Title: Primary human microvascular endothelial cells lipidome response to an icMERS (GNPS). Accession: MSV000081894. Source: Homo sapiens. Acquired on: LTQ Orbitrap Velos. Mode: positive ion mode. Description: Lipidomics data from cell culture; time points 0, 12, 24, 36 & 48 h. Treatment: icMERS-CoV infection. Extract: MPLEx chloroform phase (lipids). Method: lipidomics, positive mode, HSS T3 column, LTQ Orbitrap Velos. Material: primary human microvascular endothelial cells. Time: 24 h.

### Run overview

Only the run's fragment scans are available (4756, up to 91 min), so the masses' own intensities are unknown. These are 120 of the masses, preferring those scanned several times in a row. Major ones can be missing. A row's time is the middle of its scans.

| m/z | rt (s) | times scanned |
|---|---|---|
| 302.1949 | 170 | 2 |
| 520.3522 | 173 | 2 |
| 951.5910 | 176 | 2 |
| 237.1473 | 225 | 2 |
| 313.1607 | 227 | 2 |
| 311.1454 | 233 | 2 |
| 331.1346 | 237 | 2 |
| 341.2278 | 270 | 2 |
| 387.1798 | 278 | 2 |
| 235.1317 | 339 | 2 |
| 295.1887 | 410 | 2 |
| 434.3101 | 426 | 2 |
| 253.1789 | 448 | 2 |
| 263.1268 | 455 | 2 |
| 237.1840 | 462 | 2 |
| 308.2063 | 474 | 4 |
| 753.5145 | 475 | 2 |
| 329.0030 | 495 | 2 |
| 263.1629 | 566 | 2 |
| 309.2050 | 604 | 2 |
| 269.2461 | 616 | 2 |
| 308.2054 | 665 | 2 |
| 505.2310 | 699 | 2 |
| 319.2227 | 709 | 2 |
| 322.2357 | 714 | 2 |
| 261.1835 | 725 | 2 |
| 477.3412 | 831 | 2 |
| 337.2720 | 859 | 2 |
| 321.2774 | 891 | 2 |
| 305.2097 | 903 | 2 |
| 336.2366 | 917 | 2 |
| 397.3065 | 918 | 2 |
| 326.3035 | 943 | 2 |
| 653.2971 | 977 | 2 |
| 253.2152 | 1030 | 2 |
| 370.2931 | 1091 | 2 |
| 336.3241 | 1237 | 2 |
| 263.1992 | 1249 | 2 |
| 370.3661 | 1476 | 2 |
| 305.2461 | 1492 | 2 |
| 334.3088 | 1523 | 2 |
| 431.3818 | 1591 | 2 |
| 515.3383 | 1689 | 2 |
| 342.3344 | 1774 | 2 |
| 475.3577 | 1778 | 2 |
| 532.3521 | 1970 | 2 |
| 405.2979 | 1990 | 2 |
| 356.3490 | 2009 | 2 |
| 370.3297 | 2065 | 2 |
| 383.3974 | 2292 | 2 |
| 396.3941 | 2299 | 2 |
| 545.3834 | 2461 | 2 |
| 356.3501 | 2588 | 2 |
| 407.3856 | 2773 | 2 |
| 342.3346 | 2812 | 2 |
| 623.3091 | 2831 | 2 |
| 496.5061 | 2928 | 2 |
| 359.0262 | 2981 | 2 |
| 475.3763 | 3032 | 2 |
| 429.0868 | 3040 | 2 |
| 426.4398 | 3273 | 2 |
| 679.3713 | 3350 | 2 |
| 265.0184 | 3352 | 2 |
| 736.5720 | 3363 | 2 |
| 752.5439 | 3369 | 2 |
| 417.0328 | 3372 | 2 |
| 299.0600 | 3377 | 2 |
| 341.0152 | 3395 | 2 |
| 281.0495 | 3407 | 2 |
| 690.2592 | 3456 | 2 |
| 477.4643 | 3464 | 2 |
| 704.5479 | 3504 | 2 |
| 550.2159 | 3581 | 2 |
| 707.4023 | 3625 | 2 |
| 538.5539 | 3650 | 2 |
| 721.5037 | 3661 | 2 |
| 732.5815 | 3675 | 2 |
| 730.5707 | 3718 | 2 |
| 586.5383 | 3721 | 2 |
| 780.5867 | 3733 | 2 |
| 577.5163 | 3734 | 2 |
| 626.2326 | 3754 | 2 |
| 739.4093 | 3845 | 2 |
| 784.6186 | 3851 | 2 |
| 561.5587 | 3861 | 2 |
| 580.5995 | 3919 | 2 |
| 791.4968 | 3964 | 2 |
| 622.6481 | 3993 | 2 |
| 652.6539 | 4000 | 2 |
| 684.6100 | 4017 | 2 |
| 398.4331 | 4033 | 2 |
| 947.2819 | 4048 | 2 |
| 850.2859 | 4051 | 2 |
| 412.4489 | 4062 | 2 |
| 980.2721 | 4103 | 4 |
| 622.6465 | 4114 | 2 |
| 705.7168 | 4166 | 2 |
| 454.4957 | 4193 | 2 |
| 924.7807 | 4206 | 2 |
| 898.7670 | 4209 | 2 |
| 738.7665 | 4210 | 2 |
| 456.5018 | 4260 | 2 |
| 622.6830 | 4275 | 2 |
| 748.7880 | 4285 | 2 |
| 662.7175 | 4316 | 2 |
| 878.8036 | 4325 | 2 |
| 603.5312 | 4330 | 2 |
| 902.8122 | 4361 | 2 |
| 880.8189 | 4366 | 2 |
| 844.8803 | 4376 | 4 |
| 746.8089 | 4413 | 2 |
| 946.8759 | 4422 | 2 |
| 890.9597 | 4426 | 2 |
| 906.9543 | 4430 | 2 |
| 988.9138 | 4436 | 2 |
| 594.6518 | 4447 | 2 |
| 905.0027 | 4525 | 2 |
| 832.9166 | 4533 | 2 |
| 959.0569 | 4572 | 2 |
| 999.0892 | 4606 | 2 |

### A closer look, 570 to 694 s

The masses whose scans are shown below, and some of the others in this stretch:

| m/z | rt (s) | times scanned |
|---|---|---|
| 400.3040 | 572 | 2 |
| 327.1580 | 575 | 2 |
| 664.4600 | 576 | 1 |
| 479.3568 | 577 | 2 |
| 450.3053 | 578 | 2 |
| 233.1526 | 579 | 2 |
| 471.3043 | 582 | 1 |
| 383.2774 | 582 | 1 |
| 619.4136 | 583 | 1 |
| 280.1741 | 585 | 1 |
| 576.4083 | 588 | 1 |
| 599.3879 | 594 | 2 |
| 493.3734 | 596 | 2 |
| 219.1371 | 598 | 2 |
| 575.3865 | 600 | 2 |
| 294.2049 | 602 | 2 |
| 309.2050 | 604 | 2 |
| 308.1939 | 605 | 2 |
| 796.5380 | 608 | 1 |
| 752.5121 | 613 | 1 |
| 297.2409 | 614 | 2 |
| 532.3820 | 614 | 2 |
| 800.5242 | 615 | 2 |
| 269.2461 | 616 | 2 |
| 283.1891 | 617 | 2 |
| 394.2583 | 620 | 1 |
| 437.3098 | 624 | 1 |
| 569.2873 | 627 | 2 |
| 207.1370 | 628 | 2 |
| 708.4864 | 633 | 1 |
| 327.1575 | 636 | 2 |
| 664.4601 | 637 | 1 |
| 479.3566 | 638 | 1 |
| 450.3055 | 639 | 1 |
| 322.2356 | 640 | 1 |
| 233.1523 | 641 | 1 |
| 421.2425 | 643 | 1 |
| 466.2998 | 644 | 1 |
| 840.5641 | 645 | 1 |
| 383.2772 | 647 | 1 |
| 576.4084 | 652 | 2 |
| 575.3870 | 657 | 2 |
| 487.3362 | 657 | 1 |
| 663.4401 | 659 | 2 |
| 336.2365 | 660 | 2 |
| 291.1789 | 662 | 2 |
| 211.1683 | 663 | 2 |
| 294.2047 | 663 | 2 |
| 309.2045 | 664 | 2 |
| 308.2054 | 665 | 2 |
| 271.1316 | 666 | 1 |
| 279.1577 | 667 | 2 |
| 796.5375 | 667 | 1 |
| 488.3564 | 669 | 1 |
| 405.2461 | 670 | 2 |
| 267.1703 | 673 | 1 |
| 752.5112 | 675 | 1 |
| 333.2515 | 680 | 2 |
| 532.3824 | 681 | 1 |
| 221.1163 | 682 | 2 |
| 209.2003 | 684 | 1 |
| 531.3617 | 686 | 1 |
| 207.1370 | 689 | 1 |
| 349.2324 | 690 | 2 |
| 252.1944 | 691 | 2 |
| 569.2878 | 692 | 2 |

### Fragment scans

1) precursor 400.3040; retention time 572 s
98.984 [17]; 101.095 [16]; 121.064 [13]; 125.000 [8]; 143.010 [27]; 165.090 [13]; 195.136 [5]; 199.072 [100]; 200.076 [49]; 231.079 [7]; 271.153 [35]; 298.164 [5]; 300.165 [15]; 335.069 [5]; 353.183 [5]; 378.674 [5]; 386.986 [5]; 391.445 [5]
Ion formula C22H42NO5+; adduct and structure open. This scan alone may not settle the call. Some main peaks are unassigned, so the spectrum may be mixed.

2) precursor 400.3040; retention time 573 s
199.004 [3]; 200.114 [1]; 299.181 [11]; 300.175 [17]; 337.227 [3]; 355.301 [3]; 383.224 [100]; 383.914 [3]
Ion formula probably C22H42NO5+. This scan alone may not settle the call. Some main peaks are unassigned, so the spectrum may be mixed.

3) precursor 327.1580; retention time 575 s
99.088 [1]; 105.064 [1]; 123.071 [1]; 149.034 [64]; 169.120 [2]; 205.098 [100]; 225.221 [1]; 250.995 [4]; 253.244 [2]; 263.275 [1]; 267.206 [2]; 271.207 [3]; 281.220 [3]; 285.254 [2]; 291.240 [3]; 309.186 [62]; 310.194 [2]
Ion formula C20H23O4+; adduct and structure open. This scan alone may not settle the call. Some main peaks are unassigned, so the spectrum may be mixed.

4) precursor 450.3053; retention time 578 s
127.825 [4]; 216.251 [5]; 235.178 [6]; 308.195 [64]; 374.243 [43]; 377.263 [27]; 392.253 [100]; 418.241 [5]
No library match. No formula scored well.

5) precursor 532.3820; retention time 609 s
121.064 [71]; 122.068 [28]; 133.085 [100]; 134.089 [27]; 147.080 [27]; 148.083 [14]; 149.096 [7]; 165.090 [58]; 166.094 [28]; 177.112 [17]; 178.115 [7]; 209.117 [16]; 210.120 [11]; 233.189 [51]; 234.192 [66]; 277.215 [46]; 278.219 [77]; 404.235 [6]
[M+NH4]+ of C28H50O8; a weak lead is CC(C)(C)CC(C)(C)c1ccc(OCCOCCOCCOCCOCCOCCOCCO)cc1 or something close to it. Class: Benzene and substituted derivatives.
Annotated peaks: 121.064 C8H9O+; 147.080 C10H11O+; 149.096 C10H13O+; 165.090 C10H13O2+; 209.117 C12H17O3+; 233.189 C16H25O+; 277.215 C18H29O2+
Structure candidates for C28H50O8 [M+NH4]+, most likely first: 0.41 CC(C)(C)CC(C)(C)c1ccc(OCCOCCOCCOCCOCCOCCOCCO)cc1; 0.03 CCCCCC(C)(C)c1ccc(OCCOCCOCCOCCOCCOCCOCCO)cc1; 0.56 none of these

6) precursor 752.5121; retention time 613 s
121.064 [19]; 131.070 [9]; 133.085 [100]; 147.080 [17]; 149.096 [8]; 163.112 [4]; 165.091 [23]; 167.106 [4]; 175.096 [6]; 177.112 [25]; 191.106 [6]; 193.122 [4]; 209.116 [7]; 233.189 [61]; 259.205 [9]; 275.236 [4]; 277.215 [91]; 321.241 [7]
[M+NH4]+ of C38H70O13; a weak lead is CC(C)(C)CC(C)(C)c1ccc(OCCOCCOCCOCCOCCOCCOCCOCCOCCOCCOCCOCCO)cc1 or something close to it.
Annotated peaks: 121.064 C8H9O+; 131.070 C6H11O3+; 133.085 C6H13O3+; 147.080 C10H11O+; 149.096 C10H13O+; 165.091 C10H13O2+; 175.096 C8H15O4+; 177.112 C8H17O4+; 191.106 C12H15O2+; 209.116 C12H17O3+; 233.189 C16H25O+; 259.205 C18H27O+; 275.236 C19H31O+; 277.215 C18H29O2+; 321.241 C20H33O3+
Structure candidates for C38H70O13 [M+NH4]+, most likely first: 0.25 CC(C)(C)CC(C)(C)c1ccc(OCCOCCOCCOCCOCCOCCOCCOCCOCCOCCOCCOCCO)cc1; 0.17 CCCCCCCCc1ccc(OCCOCCOCCOCCOCCOCCOCCOCCOCCOCCOCCOCCO)cc1; 0.58 none of these

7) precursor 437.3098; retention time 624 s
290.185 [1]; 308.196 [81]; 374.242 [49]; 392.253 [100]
Ion formula probably C23H41N4O4+.
Annotated peaks: 308.196 C16H26N3O3+; 374.242 C21H32N3O3+; 392.253 C21H34N3O4+

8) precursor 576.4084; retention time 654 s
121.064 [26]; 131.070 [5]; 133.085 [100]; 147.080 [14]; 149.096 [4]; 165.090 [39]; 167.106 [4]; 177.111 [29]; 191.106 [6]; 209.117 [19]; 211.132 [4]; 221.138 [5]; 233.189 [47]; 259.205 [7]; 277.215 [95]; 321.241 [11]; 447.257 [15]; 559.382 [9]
[M+NH4]+ of C30H54O9; best candidate, uncertain: Anapoe-X-114, CC(C)(C)CC(C)(C)c1ccc(OCCOCCOCCOCCOCCOCCOCCOCCO)cc1. Class: Benzene and substituted derivatives.
Annotated peaks: 121.064 C8H9O+; 131.070 C6H11O3+; 133.085 C6H13O3+; 147.080 C10H11O+; 165.090 C10H13O2+; 177.111 C8H17O4+; 191.106 C12H15O2+; 209.117 C12H17O3+; 221.138 C10H21O5+; 233.189 C16H25O+; 259.205 C18H27O+; 277.215 C18H29O2+; 447.257 C22H39O9+; 559.382 C30H55O9+
Structure candidates for C30H54O9 [M+NH4]+, most likely first: 0.61 Anapoe-X-114, CC(C)(C)CC(C)(C)c1ccc(OCCOCCOCCOCCOCCOCCOCCOCCO)cc1; 0.39 none of these

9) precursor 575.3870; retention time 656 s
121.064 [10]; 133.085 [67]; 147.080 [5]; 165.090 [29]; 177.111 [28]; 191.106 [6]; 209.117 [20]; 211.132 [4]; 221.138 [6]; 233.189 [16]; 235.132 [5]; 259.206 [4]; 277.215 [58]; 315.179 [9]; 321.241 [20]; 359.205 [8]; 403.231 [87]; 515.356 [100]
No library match. No formula scored well. Low-mass fragments fit 133.085 C6H13O3+, 121.064 C8H9O+. Commonly read as 133.085 (polyethylene glycol unit), though other structures fit.

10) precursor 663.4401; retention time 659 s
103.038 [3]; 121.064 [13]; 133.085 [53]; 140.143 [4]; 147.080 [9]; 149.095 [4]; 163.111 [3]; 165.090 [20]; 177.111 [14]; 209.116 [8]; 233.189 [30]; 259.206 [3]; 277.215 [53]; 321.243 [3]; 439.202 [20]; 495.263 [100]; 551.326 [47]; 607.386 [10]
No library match. No formula scored well. Low-mass fragments fit 133.085 C6H13O3+, 121.064 C8H9O+. Commonly read as 133.085 (polyethylene glycol unit), though other structures fit.

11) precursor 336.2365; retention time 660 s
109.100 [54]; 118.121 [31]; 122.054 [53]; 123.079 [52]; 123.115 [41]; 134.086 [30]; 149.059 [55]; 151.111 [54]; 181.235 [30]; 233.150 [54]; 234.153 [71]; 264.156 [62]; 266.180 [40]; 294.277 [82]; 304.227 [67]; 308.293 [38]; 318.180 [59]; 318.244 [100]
Ion formula probably C16H34NO6+. This spectrum alone may not be enough to confirm it.

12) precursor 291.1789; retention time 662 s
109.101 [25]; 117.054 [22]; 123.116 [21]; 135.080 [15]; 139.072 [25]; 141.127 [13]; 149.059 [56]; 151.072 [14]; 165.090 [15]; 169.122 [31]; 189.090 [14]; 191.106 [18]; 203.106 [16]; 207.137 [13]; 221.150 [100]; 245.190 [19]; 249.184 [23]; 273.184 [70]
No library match. No formula scored well. Low-mass fragments fit 169.122 C10H17O2+, 141.127 C9H17O+, 135.080 C9H11O+, 123.116 C9H15+, 117.054 C5H9O3+, 109.101 C8H13+.

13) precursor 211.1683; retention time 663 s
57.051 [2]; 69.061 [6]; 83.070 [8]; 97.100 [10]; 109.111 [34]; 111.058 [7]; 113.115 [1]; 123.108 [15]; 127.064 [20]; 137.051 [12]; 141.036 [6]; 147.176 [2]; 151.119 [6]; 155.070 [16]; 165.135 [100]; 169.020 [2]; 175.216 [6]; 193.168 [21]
Ion formula C13H23O2+; adduct and structure open. This scan alone may not settle the call. Some main peaks are unassigned, so the spectrum may be mixed.

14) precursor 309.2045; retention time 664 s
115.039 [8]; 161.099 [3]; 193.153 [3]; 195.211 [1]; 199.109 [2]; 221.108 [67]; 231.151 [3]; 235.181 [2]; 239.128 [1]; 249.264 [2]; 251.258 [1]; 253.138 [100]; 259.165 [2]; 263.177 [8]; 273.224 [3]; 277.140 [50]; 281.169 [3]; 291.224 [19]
Ion formula C18H29O4+; adduct and structure open. This scan alone may not settle the call. Some main peaks are unassigned, so the spectrum may be mixed.

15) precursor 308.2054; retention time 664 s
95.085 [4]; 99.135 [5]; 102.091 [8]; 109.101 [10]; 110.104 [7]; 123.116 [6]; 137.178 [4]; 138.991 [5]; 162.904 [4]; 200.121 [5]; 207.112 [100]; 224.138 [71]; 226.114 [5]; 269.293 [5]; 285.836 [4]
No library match. No formula scored well. Low-mass fragments fit 109.101 C8H13+, 102.091 C5H12NO+.

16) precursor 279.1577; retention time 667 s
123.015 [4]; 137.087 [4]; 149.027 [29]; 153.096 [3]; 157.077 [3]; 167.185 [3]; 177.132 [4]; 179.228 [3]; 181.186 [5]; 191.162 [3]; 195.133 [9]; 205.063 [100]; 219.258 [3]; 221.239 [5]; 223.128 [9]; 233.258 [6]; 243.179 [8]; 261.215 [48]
Ion formula C16H23O4+; adduct and structure open. This scan alone may not settle the call. Some main peaks are unassigned, so the spectrum may be mixed.

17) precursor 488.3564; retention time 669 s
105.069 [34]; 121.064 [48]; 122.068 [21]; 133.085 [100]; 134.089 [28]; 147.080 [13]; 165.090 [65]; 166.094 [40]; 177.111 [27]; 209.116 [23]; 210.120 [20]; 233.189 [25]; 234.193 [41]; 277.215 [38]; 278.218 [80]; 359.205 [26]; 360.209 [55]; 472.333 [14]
[M+NH4]+ of C26H46O7; a weak lead is CC(C)(C)CC(C)(C)c1ccc(OCCOCCOCCOCCOCCOCCO)cc1 or something close to it. Class: Benzene and substituted derivatives.
Annotated peaks: 105.069 C8H9+; 121.064 C8H9O+; 147.080 C10H11O+; 165.090 C10H13O2+; 209.116 C12H17O3+; 233.189 C16H25O+; 359.205 C18H31O7+
Structure candidates for C26H46O7 [M+NH4]+, most likely first: 0.40 CC(C)(C)CC(C)(C)c1ccc(OCCOCCOCCOCCOCCOCCO)cc1; 0.60 none of these

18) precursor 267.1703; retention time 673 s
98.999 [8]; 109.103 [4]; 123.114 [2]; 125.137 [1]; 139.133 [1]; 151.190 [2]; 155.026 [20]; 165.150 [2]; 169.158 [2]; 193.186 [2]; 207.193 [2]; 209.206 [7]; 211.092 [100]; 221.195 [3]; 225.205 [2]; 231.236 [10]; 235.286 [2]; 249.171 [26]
Ion formula probably C12H28O4P+. This scan alone may not settle the call. Some main peaks are unassigned, so the spectrum may be mixed.

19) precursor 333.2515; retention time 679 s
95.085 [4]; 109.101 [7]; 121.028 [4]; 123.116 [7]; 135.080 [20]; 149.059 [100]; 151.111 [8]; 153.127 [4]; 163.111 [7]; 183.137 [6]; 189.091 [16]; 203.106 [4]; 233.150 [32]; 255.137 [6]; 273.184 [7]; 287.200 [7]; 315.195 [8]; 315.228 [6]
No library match. No formula scored well. Low-mass fragments fit 163.111 C11H15O+, 151.111 C10H15O+, 135.080 C9H11O+, 123.116 C9H15+, 109.101 C8H13+.

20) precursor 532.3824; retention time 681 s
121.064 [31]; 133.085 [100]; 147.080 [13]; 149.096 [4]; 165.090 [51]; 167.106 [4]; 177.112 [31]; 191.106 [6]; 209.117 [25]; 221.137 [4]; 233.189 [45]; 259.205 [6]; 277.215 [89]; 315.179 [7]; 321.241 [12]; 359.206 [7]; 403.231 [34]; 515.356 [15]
[M+NH4]+ of C28H50O8, probably CC(C)(C)CC(C)(C)c1ccc(OCCOCCOCCOCCOCCOCCOCCO)cc1. Class: Benzene and substituted derivatives.
Annotated peaks: 121.064 C8H9O+; 147.080 C10H11O+; 165.090 C10H13O2+; 191.106 C12H15O2+; 209.117 C12H17O3+; 233.189 C16H25O+; 259.205 C18H27O+; 277.215 C18H29O2+; 315.179 C16H27O6+; 359.206 C18H31O7+; 403.231 C20H35O8+; 515.356 C28H51O8+
Structure candidates for C28H50O8 [M+NH4]+, most likely first: 0.74 CC(C)(C)CC(C)(C)c1ccc(OCCOCCOCCOCCOCCOCCOCCO)cc1; 0.26 none of these

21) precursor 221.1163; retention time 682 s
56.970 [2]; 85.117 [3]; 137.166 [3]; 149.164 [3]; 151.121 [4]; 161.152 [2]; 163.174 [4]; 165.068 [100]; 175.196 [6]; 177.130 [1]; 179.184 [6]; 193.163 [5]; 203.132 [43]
Ion formula C13H17O3+; adduct and structure open. May be an in-source fragment. Some main peaks are unassigned, so the spectrum may be mixed.

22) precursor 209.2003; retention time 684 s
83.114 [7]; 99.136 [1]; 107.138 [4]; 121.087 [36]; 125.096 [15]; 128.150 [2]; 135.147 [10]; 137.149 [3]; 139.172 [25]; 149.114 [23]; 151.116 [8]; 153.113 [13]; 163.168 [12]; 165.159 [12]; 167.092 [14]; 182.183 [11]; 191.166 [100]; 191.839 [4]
Ion formula probably C13H25N2+. Some main peaks are unassigned, so the spectrum may be mixed.

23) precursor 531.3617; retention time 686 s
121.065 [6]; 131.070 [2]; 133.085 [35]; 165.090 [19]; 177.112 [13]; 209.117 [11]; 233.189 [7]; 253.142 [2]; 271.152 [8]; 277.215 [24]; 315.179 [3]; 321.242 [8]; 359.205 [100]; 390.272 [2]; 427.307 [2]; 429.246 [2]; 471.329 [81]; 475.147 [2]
Ion formula probably C27H51N2O8+.
Annotated peaks: 121.065 C8H9O+; 165.090 C10H13O2+; 209.117 C12H17O3+; 233.189 C16H25O+; 271.152 C14H23O5+; 277.215 C18H29O2+; 321.242 C20H33O3+; 359.205 C18H31O7+; 471.329 C26H47O7+
Structure candidates for C27H47NO8 [M+NH4]+, most likely first: 0.20 CC(C)(C)CC(C)(C)c1ccc(OCCOCCOCCOCCOCCOCCOC(N)=O)cc1 (in silico); 0.80 none of these

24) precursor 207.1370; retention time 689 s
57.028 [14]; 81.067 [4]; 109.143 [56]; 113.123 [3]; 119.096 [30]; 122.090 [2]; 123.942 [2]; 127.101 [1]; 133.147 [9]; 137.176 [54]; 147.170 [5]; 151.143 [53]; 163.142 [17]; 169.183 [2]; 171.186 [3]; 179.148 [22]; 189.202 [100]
Ion formula probably C13H19O2+. This scan alone may not settle the call. Some main peaks are unassigned, so the spectrum may be mixed.

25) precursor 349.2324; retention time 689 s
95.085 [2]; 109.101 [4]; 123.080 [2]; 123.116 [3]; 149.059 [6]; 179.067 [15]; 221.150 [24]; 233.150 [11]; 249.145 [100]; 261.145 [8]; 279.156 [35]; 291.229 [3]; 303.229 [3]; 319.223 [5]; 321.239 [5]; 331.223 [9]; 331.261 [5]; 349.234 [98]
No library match. Ranked ion formulas (unconfirmed): C19H34NaO4+ 0.09.

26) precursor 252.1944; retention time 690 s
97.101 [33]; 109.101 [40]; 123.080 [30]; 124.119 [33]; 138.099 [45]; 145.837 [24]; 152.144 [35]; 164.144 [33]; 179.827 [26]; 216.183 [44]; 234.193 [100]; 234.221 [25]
Ion formula probably C15H26NO2+.

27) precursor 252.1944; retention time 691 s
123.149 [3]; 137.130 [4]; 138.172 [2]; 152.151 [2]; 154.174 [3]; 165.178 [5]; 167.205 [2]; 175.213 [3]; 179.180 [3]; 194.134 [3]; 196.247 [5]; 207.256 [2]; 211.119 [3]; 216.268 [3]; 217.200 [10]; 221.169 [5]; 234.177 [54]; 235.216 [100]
Ion formula probably C15H26NO2+. Some main peaks are unassigned, so the spectrum may be mixed.

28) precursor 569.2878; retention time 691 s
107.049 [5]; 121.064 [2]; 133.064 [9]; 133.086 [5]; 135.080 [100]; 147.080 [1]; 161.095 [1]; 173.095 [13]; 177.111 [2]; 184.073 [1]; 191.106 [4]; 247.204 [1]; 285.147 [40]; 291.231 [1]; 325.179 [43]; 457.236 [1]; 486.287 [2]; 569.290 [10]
[M+H]+ of C36H40O6; a weak lead is CC(C)(c1ccc(O)cc1)c1ccc(OCC(O)COc2ccc(C(C)(C)c3ccc(OCC4CO4)cc3)cc2)cc1 or something close to it. Class: Benzene and substituted derivatives.
Annotated peaks: 107.049 C7H7O+; 133.064 C9H9O+; 135.080 C9H11O+; 173.095 C12H13O+; 285.147 C18H21O3+; 325.179 C21H25O3+; 569.290 precursor

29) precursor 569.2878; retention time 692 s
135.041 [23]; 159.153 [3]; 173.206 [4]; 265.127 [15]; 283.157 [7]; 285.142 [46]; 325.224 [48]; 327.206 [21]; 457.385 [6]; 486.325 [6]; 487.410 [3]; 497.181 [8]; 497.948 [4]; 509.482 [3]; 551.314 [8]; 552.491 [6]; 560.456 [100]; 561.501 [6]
Ion formula probably C36H41O6+. This scan alone may not settle the call. Some main peaks are unassigned, so the spectrum may be mixed.

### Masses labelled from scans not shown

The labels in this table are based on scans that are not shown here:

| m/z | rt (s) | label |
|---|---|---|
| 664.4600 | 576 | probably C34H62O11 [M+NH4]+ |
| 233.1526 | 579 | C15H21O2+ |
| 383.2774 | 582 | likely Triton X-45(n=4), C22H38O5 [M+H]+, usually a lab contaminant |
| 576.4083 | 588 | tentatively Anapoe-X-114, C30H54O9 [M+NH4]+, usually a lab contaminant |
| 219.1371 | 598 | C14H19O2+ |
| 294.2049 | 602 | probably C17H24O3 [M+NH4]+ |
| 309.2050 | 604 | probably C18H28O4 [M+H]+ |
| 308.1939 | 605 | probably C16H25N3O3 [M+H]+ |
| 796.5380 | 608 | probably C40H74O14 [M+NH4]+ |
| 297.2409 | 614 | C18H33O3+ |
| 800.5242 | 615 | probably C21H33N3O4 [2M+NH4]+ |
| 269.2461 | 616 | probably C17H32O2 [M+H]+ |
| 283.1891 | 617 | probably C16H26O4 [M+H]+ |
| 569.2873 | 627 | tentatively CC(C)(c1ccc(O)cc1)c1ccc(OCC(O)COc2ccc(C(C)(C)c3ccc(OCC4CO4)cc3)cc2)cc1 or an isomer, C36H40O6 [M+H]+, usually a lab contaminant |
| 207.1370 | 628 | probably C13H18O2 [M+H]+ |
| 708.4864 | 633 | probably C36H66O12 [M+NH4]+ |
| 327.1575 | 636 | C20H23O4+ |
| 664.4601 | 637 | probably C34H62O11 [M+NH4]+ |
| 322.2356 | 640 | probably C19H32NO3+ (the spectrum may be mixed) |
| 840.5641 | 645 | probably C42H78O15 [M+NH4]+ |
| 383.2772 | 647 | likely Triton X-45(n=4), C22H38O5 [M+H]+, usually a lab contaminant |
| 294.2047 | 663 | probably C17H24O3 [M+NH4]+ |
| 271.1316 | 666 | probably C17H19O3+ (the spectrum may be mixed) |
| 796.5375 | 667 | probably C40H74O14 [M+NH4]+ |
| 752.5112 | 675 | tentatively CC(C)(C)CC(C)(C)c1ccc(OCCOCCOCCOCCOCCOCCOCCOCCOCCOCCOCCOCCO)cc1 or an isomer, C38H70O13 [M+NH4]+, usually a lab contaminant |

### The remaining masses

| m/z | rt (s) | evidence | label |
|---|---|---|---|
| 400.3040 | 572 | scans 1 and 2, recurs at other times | probably C22H42NO5+ (the spectrum may be mixed) (perhaps background, or a peak's tail) |
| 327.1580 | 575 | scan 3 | probably C20H23O4+ (the spectrum may be mixed) |
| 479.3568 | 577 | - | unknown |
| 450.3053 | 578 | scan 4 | unknown |
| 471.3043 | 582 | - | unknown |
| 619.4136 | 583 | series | probably a PEG-type polymer or detergent, one of a series 44.026 Da apart in neutral mass |
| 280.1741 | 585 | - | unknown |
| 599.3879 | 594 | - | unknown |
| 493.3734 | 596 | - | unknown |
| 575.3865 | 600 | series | probably a PEG-type polymer or detergent, one of a series 44.026 Da apart in neutral mass |
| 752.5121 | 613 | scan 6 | tentatively CC(C)(C)CC(C)(C)c1ccc(OCCOCCOCCOCCOCCOCCOCCOCCOCCOCCOCCOCCO)cc1 or an isomer, C38H70O13 [M+NH4]+, usually a lab contaminant |
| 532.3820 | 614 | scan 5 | tentatively CC(C)(C)CC(C)(C)c1ccc(OCCOCCOCCOCCOCCOCCOCCO)cc1 or an isomer, C28H50O8 [M+NH4]+, usually a lab contaminant |
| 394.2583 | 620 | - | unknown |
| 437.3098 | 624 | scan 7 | tentatively C23H41N4O4+ |
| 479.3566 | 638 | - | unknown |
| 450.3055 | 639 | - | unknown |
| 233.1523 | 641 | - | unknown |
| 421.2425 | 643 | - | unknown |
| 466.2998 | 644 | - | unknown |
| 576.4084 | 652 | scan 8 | tentatively Anapoe-X-114, C30H54O9 [M+NH4]+, usually a lab contaminant |
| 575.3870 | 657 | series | probably a PEG-type polymer or detergent, one of a series 44.026 Da apart in neutral mass |
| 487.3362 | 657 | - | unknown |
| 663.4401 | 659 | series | probably a PEG-type polymer or detergent, one of a series 44.026 Da apart in neutral mass |
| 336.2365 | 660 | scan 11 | tentatively C16H34NO6+ |
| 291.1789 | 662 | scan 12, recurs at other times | unknown (perhaps background, or a peak's tail) |
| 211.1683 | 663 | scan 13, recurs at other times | probably C13H23O2+ (the spectrum may be mixed) (perhaps background, or a peak's tail) |
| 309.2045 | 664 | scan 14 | probably C18H29O4+ (the spectrum may be mixed) |
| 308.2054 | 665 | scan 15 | unknown |
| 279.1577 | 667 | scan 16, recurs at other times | probably C16H23O4+ (the spectrum may be mixed) (perhaps background, or a peak's tail) |
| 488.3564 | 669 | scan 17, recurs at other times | tentatively CC(C)(C)CC(C)(C)c1ccc(OCCOCCOCCOCCOCCOCCO)cc1 or an isomer, C26H46O7 [M+NH4]+, usually a lab contaminant (perhaps background, or a peak's tail) |
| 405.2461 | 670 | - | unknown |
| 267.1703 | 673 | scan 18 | tentatively C12H28O4P+ (the spectrum may be mixed) |
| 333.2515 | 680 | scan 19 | unknown |
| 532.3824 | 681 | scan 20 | likely CC(C)(C)CC(C)(C)c1ccc(OCCOCCOCCOCCOCCOCCOCCO)cc1, C28H50O8 [M+NH4]+, usually a lab contaminant |
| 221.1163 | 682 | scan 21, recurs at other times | probably C13H17O3+ (the spectrum may be mixed) (perhaps background, or a peak's tail) |
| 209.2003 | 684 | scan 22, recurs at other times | tentatively C13H25N2+ (the spectrum may be mixed) (perhaps background, or a peak's tail) |
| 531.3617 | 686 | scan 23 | tentatively C27H51N2O8+ |
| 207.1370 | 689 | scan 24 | tentatively C13H19O2+ (the spectrum may be mixed) |
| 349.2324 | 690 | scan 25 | unknown |
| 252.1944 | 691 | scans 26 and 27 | tentatively C15H26NO2+ |
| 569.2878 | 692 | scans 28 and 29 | tentatively CC(C)(c1ccc(O)cc1)c1ccc(OCC(O)COc2ccc(C(C)(C)c3ccc(OCC4CO4)cc3)cc2)cc1 or an isomer, C36H40O6 [M+H]+, usually a lab contaminant |